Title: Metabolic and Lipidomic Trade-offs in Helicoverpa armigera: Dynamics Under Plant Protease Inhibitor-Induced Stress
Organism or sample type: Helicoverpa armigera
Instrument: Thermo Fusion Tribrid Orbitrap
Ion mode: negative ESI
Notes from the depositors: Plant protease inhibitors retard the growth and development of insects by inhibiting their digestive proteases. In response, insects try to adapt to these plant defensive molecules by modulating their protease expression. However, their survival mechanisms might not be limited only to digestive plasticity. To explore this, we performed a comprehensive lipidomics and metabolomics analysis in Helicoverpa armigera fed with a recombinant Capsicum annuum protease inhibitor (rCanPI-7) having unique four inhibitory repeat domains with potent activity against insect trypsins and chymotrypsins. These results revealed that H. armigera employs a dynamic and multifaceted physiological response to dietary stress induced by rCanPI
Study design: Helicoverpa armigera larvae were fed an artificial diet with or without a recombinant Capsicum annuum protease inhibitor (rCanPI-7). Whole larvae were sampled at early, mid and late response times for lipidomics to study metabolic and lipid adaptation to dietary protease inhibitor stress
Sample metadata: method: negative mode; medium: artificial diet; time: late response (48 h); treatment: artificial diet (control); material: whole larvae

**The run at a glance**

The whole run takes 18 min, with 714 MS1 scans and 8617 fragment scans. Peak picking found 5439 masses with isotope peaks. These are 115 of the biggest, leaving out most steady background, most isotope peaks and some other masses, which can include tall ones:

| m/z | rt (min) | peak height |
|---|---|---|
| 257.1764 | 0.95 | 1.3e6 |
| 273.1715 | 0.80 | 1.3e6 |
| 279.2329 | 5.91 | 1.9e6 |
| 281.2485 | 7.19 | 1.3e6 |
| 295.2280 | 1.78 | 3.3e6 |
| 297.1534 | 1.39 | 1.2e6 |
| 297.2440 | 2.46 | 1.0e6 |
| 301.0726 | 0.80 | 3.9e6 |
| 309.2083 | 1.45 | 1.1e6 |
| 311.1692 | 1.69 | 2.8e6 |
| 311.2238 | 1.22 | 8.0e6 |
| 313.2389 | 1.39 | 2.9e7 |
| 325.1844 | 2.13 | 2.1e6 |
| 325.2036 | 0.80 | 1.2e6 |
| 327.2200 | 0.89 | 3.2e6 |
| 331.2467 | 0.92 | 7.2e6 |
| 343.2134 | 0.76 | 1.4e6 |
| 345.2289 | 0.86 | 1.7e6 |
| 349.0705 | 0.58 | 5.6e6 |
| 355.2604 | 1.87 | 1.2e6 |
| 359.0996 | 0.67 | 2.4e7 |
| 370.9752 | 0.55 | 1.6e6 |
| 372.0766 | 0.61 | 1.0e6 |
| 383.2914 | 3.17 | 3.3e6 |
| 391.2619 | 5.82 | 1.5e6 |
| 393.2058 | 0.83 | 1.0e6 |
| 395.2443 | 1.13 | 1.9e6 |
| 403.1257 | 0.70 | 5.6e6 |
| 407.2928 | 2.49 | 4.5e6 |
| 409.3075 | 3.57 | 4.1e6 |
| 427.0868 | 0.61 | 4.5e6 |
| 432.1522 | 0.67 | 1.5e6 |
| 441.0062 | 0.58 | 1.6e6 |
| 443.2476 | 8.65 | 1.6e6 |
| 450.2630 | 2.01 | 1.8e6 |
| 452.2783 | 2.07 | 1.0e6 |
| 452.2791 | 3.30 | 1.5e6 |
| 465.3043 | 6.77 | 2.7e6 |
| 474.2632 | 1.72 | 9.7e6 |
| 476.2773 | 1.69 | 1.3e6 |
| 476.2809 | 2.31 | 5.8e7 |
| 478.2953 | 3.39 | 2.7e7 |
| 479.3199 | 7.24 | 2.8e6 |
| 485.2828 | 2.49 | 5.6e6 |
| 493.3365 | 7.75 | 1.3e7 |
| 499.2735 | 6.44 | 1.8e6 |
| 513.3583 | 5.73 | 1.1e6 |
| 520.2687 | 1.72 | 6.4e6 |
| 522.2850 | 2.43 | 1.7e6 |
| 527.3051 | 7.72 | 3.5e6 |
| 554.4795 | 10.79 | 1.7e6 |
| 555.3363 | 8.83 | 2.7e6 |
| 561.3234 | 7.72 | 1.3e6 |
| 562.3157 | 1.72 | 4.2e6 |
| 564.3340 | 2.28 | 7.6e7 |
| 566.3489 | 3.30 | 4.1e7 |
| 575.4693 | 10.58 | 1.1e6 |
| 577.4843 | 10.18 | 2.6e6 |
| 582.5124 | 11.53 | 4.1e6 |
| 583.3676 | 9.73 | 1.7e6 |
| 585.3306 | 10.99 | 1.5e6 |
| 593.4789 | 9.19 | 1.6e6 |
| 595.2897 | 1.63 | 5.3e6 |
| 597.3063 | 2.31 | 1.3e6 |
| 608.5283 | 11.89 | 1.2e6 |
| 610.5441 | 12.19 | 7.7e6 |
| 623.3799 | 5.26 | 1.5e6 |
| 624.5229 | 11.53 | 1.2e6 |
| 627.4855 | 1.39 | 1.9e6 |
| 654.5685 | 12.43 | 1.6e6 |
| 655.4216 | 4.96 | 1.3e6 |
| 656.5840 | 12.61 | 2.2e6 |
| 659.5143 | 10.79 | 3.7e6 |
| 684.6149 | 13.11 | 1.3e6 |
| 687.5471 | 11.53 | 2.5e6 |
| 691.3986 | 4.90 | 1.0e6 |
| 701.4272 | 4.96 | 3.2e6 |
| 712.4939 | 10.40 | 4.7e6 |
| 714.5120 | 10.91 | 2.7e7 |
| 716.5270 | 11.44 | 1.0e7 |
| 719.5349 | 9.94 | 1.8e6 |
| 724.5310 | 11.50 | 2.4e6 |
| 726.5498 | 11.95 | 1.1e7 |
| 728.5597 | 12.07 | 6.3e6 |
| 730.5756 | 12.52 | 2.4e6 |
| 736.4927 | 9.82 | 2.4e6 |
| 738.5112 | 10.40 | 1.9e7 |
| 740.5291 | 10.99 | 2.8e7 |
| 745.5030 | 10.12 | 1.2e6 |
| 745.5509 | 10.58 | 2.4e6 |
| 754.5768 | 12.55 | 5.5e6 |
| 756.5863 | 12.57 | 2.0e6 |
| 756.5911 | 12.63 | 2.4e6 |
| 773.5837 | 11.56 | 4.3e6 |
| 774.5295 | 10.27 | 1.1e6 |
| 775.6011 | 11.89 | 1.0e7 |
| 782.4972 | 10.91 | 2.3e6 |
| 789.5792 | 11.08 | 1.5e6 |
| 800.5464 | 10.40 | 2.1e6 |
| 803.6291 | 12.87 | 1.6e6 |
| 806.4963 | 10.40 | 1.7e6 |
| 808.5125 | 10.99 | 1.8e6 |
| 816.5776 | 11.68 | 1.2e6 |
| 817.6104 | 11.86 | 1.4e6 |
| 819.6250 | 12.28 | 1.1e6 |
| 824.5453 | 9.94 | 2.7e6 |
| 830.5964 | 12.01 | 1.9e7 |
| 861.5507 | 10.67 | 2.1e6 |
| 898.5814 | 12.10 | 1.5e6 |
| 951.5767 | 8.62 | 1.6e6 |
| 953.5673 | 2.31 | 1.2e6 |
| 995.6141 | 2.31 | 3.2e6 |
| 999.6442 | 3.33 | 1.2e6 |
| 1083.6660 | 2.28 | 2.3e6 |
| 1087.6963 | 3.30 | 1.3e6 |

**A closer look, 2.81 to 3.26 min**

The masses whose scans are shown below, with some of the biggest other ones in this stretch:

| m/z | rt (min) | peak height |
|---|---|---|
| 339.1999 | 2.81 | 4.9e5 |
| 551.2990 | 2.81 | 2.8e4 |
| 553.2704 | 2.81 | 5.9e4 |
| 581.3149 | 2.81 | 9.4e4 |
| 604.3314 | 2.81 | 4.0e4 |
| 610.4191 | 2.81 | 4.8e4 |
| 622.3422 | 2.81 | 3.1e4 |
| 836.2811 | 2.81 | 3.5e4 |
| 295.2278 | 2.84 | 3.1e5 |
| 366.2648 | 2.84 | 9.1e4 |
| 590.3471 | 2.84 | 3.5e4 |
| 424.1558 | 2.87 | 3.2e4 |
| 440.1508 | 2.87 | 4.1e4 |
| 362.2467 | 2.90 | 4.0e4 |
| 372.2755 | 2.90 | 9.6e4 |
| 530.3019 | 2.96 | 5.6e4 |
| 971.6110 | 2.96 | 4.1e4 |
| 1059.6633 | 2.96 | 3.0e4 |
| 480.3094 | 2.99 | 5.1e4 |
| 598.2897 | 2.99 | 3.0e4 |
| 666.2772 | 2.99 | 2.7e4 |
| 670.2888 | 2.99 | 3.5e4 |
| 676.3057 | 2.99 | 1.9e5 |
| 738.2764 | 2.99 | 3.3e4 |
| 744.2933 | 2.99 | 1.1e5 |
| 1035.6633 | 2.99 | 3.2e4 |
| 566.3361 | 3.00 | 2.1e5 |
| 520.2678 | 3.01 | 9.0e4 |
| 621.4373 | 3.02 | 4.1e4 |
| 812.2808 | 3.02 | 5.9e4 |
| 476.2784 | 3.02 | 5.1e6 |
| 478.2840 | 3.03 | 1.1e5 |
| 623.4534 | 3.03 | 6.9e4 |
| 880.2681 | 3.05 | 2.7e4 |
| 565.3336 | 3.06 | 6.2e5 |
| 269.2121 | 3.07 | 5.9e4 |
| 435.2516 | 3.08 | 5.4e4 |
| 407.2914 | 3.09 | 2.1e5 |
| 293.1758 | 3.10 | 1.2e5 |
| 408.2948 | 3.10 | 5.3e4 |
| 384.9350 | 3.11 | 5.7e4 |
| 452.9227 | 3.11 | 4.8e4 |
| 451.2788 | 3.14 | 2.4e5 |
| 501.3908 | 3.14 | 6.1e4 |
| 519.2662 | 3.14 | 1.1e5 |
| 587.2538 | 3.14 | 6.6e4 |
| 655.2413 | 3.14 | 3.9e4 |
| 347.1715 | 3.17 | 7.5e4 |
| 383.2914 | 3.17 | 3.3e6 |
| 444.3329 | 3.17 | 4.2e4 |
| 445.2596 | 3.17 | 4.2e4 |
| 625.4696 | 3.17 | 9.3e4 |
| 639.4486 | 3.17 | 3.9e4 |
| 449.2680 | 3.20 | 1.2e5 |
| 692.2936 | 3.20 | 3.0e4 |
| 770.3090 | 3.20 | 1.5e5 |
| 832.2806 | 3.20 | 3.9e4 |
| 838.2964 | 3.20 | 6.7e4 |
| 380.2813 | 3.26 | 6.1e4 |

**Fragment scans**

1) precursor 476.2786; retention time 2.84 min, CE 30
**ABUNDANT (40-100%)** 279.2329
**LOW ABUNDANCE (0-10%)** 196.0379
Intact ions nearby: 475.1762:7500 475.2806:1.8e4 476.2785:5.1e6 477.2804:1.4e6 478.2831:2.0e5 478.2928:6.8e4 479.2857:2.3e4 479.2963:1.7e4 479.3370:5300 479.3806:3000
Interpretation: Ion C23H43NO7P-, likely [M-H]- of C23H44NO7P; structure open. Class: Glycerophospholipids.
Peaks: m/z 279.2329 C18H31O2- | m/z 196.0379 C5H11NO5P-

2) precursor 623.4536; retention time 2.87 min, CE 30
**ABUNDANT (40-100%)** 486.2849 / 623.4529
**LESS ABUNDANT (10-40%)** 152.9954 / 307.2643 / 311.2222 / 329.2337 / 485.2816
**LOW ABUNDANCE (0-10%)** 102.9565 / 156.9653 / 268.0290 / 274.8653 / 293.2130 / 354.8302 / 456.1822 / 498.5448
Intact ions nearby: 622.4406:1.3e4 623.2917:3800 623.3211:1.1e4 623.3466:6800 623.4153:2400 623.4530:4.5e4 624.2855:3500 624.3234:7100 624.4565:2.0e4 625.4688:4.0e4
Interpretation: Best ion formula, uncertain: C36H63O8-. This ion alone may not settle the call.

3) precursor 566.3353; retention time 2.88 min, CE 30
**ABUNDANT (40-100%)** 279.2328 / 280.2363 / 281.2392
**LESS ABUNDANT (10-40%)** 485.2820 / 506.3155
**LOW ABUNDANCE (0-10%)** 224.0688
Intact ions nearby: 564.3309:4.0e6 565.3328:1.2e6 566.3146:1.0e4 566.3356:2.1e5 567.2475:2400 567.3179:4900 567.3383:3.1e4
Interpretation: Composition C27H51NO9P-; not identified further. Class: Glycerophospholipids. The selected precursor is its M+2 isotope peak.

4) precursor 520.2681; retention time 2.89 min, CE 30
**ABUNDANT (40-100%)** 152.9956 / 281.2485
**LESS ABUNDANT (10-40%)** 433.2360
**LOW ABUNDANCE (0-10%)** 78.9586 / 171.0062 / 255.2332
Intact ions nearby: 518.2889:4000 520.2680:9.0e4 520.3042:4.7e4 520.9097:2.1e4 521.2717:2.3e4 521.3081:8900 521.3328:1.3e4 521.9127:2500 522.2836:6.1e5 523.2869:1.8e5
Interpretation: Ion C24H43NO9P-, likely [M-H]- of C24H44NO9P; structure open. Class: Glycerophospholipids.
Peaks: m/z 433.2360 C21H38O7P- (loss of C3H5NO2) | m/z 281.2485 C18H33O2- | m/z 255.2332 C16H31O2- | m/z 171.0062 C3H8O6P- | m/z 152.9956 C3H6O5P- | m/z 78.9586 O3P-

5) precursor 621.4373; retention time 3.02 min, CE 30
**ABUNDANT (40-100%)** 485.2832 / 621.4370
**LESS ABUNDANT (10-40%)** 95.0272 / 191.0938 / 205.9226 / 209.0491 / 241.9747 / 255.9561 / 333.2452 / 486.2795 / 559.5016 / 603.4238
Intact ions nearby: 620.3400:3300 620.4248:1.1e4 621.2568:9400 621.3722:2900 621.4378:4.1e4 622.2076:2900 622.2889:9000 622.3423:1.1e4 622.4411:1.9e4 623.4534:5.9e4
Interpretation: Best ion formula, uncertain: C36H61O8-. This scan alone may not settle the call. Much of the strong signal is not assigned to this ion.

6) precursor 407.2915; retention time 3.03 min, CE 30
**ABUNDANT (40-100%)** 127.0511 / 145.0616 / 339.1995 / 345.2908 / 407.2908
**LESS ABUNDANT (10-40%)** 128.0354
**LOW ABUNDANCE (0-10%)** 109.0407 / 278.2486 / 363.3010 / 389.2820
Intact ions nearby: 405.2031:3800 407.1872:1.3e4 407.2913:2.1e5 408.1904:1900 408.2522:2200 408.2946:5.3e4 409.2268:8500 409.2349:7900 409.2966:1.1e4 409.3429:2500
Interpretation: Ion C23H39N2O4-, likely [M-H]- of C23H40N2O4; structure open. Class: Carboxylic acids and derivatives.
Peaks: m/z 407.2908 precursor | m/z 389.2820 C23H37N2O3- (loss of H2O) | m/z 363.3010 C22H39N2O2- (loss of CO2) | m/z 345.2908 C22H37N2O- (loss of CH2O3) | m/z 278.2486 C18H32NO- | m/z 145.0616 C5H9N2O3- | m/z 128.0354 C5H6NO3- | m/z 127.0511 C5H7N2O2- | m/z 109.0407 C5H5N2O-

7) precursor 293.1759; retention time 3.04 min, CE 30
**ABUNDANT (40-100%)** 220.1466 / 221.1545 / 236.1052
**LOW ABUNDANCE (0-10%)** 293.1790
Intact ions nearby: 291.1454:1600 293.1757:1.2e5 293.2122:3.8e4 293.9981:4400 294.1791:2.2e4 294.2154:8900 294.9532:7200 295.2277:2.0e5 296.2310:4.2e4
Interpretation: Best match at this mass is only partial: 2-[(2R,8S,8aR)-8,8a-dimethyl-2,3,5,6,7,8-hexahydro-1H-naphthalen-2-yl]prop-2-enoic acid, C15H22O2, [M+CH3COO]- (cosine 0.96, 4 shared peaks). Candidate ion formulas, none certain: C17H25O4- 0.88.

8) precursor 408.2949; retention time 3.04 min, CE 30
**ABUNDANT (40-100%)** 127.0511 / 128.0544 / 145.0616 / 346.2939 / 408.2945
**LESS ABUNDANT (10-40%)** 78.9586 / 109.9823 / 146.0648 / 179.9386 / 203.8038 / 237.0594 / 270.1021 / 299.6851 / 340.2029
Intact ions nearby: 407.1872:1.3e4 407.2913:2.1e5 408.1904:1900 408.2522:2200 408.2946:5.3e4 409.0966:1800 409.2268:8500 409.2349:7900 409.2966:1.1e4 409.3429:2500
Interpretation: Composition C23H39N2O4-; not identified further. The selected precursor is its M+1 isotope peak.

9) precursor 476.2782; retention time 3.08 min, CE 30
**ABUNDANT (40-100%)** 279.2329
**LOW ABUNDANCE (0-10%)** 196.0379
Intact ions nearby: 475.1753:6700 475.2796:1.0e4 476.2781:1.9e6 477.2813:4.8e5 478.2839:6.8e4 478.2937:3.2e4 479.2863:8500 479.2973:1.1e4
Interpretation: Ion C23H43NO7P-, likely [M-H]- of C23H44NO7P; structure open. Class: Glycerophospholipids.
Peaks: m/z 279.2329 C18H31O2- | m/z 196.0379 C5H11NO5P-

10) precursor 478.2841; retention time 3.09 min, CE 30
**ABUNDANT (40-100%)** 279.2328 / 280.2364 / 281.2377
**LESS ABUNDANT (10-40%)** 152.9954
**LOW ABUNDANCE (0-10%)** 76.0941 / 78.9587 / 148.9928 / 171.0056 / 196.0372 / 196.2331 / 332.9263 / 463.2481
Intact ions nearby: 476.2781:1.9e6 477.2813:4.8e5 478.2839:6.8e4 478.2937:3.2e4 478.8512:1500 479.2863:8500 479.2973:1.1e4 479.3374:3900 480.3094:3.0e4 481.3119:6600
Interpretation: Tentatively the lipid LPE 18:2 (C23H44NO7P, [M-H]-). The selected precursor is its M+2 isotope peak.

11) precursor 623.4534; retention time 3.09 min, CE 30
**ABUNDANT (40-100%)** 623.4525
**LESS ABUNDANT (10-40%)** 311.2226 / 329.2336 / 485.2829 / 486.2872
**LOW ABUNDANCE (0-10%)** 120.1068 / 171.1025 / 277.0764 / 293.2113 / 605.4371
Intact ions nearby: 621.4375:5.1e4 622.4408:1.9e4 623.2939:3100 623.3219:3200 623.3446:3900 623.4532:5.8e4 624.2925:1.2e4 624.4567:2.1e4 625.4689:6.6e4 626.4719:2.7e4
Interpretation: Best ion formula, uncertain: C36H63O8-.
Peaks: m/z 623.4525 precursor | m/z 329.2336 C18H33O5- | m/z 311.2226 C18H31O4- | m/z 293.2113 C18H29O3- | m/z 171.1025 C9H15O3-

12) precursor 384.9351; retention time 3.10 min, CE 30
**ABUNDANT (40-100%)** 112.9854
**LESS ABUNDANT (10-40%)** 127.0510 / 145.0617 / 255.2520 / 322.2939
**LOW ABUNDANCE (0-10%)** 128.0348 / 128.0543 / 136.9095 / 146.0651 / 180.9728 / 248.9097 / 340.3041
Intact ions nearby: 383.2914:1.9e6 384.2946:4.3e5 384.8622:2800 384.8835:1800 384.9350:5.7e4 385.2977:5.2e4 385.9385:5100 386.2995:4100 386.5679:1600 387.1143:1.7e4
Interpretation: Reads as inorganic or metal-containing ion. This scan alone may not settle the call.

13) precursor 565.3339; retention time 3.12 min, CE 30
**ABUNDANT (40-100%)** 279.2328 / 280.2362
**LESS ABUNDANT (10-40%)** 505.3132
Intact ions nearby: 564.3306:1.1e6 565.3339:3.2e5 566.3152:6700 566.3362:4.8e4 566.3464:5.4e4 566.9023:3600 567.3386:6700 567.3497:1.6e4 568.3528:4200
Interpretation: Composition C27H51NO9P-; not identified further. The selected precursor is its M+1 isotope peak.

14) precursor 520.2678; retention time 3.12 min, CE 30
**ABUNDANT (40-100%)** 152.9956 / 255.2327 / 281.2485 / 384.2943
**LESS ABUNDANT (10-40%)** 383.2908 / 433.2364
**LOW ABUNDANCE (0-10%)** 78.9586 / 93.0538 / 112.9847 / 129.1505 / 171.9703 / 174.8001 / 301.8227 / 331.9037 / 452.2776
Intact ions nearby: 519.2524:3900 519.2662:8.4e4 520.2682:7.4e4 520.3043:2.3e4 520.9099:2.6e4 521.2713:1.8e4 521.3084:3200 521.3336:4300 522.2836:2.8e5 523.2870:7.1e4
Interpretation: Tentatively the lipid LPS 18:2 (C24H44NO9P, [M-H]-).
Peaks: m/z 433.2364 C21H38O7P- (loss of C3H5NO2) | m/z 281.2485 C18H33O2- | m/z 255.2327 C16H31O2- | m/z 152.9956 C3H6O5P- | m/z 78.9586 O3P-

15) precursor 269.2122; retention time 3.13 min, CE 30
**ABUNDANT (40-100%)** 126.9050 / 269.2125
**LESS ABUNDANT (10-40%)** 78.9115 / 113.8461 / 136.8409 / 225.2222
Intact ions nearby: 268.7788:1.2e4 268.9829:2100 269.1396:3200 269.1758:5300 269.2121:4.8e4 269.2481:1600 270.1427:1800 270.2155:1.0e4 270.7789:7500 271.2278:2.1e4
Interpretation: Best ion formula, uncertain: C16H29O3-. This scan alone may not settle the call.

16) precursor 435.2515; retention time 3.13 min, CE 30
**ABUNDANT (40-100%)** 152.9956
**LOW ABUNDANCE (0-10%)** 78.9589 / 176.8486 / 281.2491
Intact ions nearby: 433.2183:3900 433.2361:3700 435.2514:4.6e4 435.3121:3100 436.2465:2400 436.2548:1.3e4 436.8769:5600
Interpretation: Composition C21H40O7P-; not identified further. Class: Glycerophospholipids. May be an in-source fragment.
Peaks: m/z 281.2491 C18H33O2- | m/z 152.9956 C3H6O5P- | m/z 78.9589 O3P-

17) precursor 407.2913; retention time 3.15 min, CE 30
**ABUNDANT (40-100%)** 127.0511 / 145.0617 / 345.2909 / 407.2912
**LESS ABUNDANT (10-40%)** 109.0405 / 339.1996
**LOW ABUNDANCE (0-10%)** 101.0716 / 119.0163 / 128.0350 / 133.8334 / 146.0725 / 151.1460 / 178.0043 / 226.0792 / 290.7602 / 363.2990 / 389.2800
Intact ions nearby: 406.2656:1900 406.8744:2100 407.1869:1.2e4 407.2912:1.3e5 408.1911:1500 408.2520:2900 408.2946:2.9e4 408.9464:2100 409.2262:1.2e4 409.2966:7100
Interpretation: Ion C23H39N2O4-, likely [M-H]- of C23H40N2O4; structure open. Class: Carboxylic acids and derivatives.
Peaks: m/z 407.2912 precursor | m/z 389.2800 C23H37N2O3- (loss of H2O) | m/z 345.2909 C22H37N2O- (loss of CH2O3) | m/z 145.0617 C5H9N2O3- | m/z 128.0350 C5H6NO3- | m/z 127.0511 C5H7N2O2- | m/z 109.0405 C5H5N2O- | m/z 101.0716 C4H9N2O-

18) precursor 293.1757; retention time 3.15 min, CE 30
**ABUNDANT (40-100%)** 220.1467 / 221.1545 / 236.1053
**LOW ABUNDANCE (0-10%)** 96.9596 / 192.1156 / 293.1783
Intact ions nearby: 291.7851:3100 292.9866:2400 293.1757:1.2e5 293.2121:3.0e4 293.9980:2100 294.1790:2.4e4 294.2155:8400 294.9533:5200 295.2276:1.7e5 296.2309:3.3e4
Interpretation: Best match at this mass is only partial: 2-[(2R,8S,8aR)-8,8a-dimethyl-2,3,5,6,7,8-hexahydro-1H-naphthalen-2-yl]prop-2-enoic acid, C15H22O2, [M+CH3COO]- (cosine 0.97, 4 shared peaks). Candidate ion formulas, none certain: C17H25O4- 0.82.

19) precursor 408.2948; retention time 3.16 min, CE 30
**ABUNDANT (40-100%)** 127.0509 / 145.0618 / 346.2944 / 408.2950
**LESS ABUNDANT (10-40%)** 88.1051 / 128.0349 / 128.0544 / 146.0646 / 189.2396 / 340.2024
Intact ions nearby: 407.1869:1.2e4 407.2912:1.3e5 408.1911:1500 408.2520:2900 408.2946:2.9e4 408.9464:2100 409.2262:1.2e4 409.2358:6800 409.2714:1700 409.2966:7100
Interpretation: Composition C23H39N2O4-; not identified further. The selected precursor is its M+1 isotope peak.

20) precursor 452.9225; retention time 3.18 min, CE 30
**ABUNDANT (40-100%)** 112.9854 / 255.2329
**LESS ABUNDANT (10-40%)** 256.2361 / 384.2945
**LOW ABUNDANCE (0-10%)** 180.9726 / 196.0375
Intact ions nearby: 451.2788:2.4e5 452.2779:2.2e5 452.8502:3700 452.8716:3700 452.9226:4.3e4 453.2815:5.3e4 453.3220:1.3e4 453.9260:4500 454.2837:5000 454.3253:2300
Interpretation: Reads as inorganic or metal-containing ion. This scan alone may not settle the call. The spectrum may be mixed.

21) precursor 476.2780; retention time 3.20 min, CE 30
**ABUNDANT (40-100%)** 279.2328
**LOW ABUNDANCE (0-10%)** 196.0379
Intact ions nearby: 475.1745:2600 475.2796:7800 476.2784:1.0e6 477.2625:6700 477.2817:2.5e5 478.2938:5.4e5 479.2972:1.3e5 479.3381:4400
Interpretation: Ion C23H43NO7P-, likely [M-H]- of C23H44NO7P; structure open. Class: Glycerophospholipids.
Peaks: m/z 279.2328 C18H31O2- | m/z 196.0379 C5H11NO5P-

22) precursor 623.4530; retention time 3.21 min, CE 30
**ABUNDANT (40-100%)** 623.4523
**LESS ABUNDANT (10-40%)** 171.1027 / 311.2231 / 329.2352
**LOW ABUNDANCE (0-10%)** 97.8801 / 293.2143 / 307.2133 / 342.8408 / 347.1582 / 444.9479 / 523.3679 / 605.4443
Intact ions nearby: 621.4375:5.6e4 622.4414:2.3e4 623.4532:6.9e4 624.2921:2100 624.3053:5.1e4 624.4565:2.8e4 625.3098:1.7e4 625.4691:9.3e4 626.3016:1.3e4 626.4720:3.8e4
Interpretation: Best ion formula, uncertain: C36H63O8-.
Peaks: m/z 623.4523 precursor | m/z 605.4443 C36H61O7- (loss of H2O) | m/z 329.2352 C18H33O5- | m/z 311.2231 C18H31O4- | m/z 307.2133 C15H31O6- | m/z 171.1027 C9H15O3-

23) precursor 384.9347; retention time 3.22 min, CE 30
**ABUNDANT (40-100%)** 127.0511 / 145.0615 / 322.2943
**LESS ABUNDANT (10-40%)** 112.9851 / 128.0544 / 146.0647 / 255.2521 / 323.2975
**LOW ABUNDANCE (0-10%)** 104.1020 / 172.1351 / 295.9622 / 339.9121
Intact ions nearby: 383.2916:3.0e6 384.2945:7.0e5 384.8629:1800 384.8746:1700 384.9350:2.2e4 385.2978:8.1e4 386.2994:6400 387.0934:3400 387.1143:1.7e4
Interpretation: Unknown. The spectrum may be mixed.

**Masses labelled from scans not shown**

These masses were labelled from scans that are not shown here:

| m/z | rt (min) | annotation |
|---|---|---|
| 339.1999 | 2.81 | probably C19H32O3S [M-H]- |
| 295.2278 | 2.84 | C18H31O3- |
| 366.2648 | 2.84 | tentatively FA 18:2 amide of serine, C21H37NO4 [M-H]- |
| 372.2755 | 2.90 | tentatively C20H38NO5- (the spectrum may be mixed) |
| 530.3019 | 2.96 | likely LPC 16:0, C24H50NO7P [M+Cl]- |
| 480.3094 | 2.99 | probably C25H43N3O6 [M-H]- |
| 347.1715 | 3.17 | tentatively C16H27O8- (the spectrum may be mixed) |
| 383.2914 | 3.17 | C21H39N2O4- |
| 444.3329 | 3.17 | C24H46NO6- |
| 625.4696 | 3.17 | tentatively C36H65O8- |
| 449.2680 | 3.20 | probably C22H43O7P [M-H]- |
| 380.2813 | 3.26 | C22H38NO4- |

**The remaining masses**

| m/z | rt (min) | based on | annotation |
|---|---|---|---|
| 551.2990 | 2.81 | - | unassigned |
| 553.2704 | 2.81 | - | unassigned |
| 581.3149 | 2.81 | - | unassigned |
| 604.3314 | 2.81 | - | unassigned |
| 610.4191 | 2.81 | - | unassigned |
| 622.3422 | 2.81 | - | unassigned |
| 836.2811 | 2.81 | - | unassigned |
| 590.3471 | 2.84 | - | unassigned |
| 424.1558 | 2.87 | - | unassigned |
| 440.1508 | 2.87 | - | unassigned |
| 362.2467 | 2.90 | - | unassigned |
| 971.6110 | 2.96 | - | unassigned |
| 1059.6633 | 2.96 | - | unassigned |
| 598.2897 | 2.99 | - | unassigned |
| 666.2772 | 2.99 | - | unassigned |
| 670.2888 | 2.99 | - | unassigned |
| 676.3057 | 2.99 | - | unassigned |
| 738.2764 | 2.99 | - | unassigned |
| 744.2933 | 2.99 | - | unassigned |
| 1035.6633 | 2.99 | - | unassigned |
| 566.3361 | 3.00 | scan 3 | perhaps an isotope peak of C27H51NO9P- |
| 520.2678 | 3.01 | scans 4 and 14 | tentatively LPS 18:2, C24H44NO9P [M-H]- |
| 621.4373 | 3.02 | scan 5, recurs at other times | tentatively C36H61O8- (the spectrum may be mixed) (perhaps background, or a peak's tail) |
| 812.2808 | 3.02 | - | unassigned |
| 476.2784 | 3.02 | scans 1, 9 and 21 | probably C23H44NO7P [M-H]- |
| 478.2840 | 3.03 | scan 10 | perhaps an isotope peak of C23H43NO7P- |
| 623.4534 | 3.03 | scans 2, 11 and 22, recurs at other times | tentatively C36H63O8- (perhaps background, or a peak's tail) |
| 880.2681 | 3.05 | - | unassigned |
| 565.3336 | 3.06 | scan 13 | perhaps an isotope peak of C27H51NO9P- |
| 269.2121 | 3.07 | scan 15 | tentatively C16H29O3- |
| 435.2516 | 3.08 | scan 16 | C21H40O7P- |
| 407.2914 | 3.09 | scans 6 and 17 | probably C23H40N2O4 [M-H]- |
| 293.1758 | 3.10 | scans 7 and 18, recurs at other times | unassigned (perhaps background, or a peak's tail) |
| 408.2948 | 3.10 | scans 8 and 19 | perhaps an isotope peak of C23H39N2O4- |
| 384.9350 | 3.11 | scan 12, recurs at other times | probably an inorganic or metal-containing ion (perhaps background, or a peak's tail) |
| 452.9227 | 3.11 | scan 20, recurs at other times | probably an inorganic or metal-containing ion (perhaps background, or a peak's tail) |
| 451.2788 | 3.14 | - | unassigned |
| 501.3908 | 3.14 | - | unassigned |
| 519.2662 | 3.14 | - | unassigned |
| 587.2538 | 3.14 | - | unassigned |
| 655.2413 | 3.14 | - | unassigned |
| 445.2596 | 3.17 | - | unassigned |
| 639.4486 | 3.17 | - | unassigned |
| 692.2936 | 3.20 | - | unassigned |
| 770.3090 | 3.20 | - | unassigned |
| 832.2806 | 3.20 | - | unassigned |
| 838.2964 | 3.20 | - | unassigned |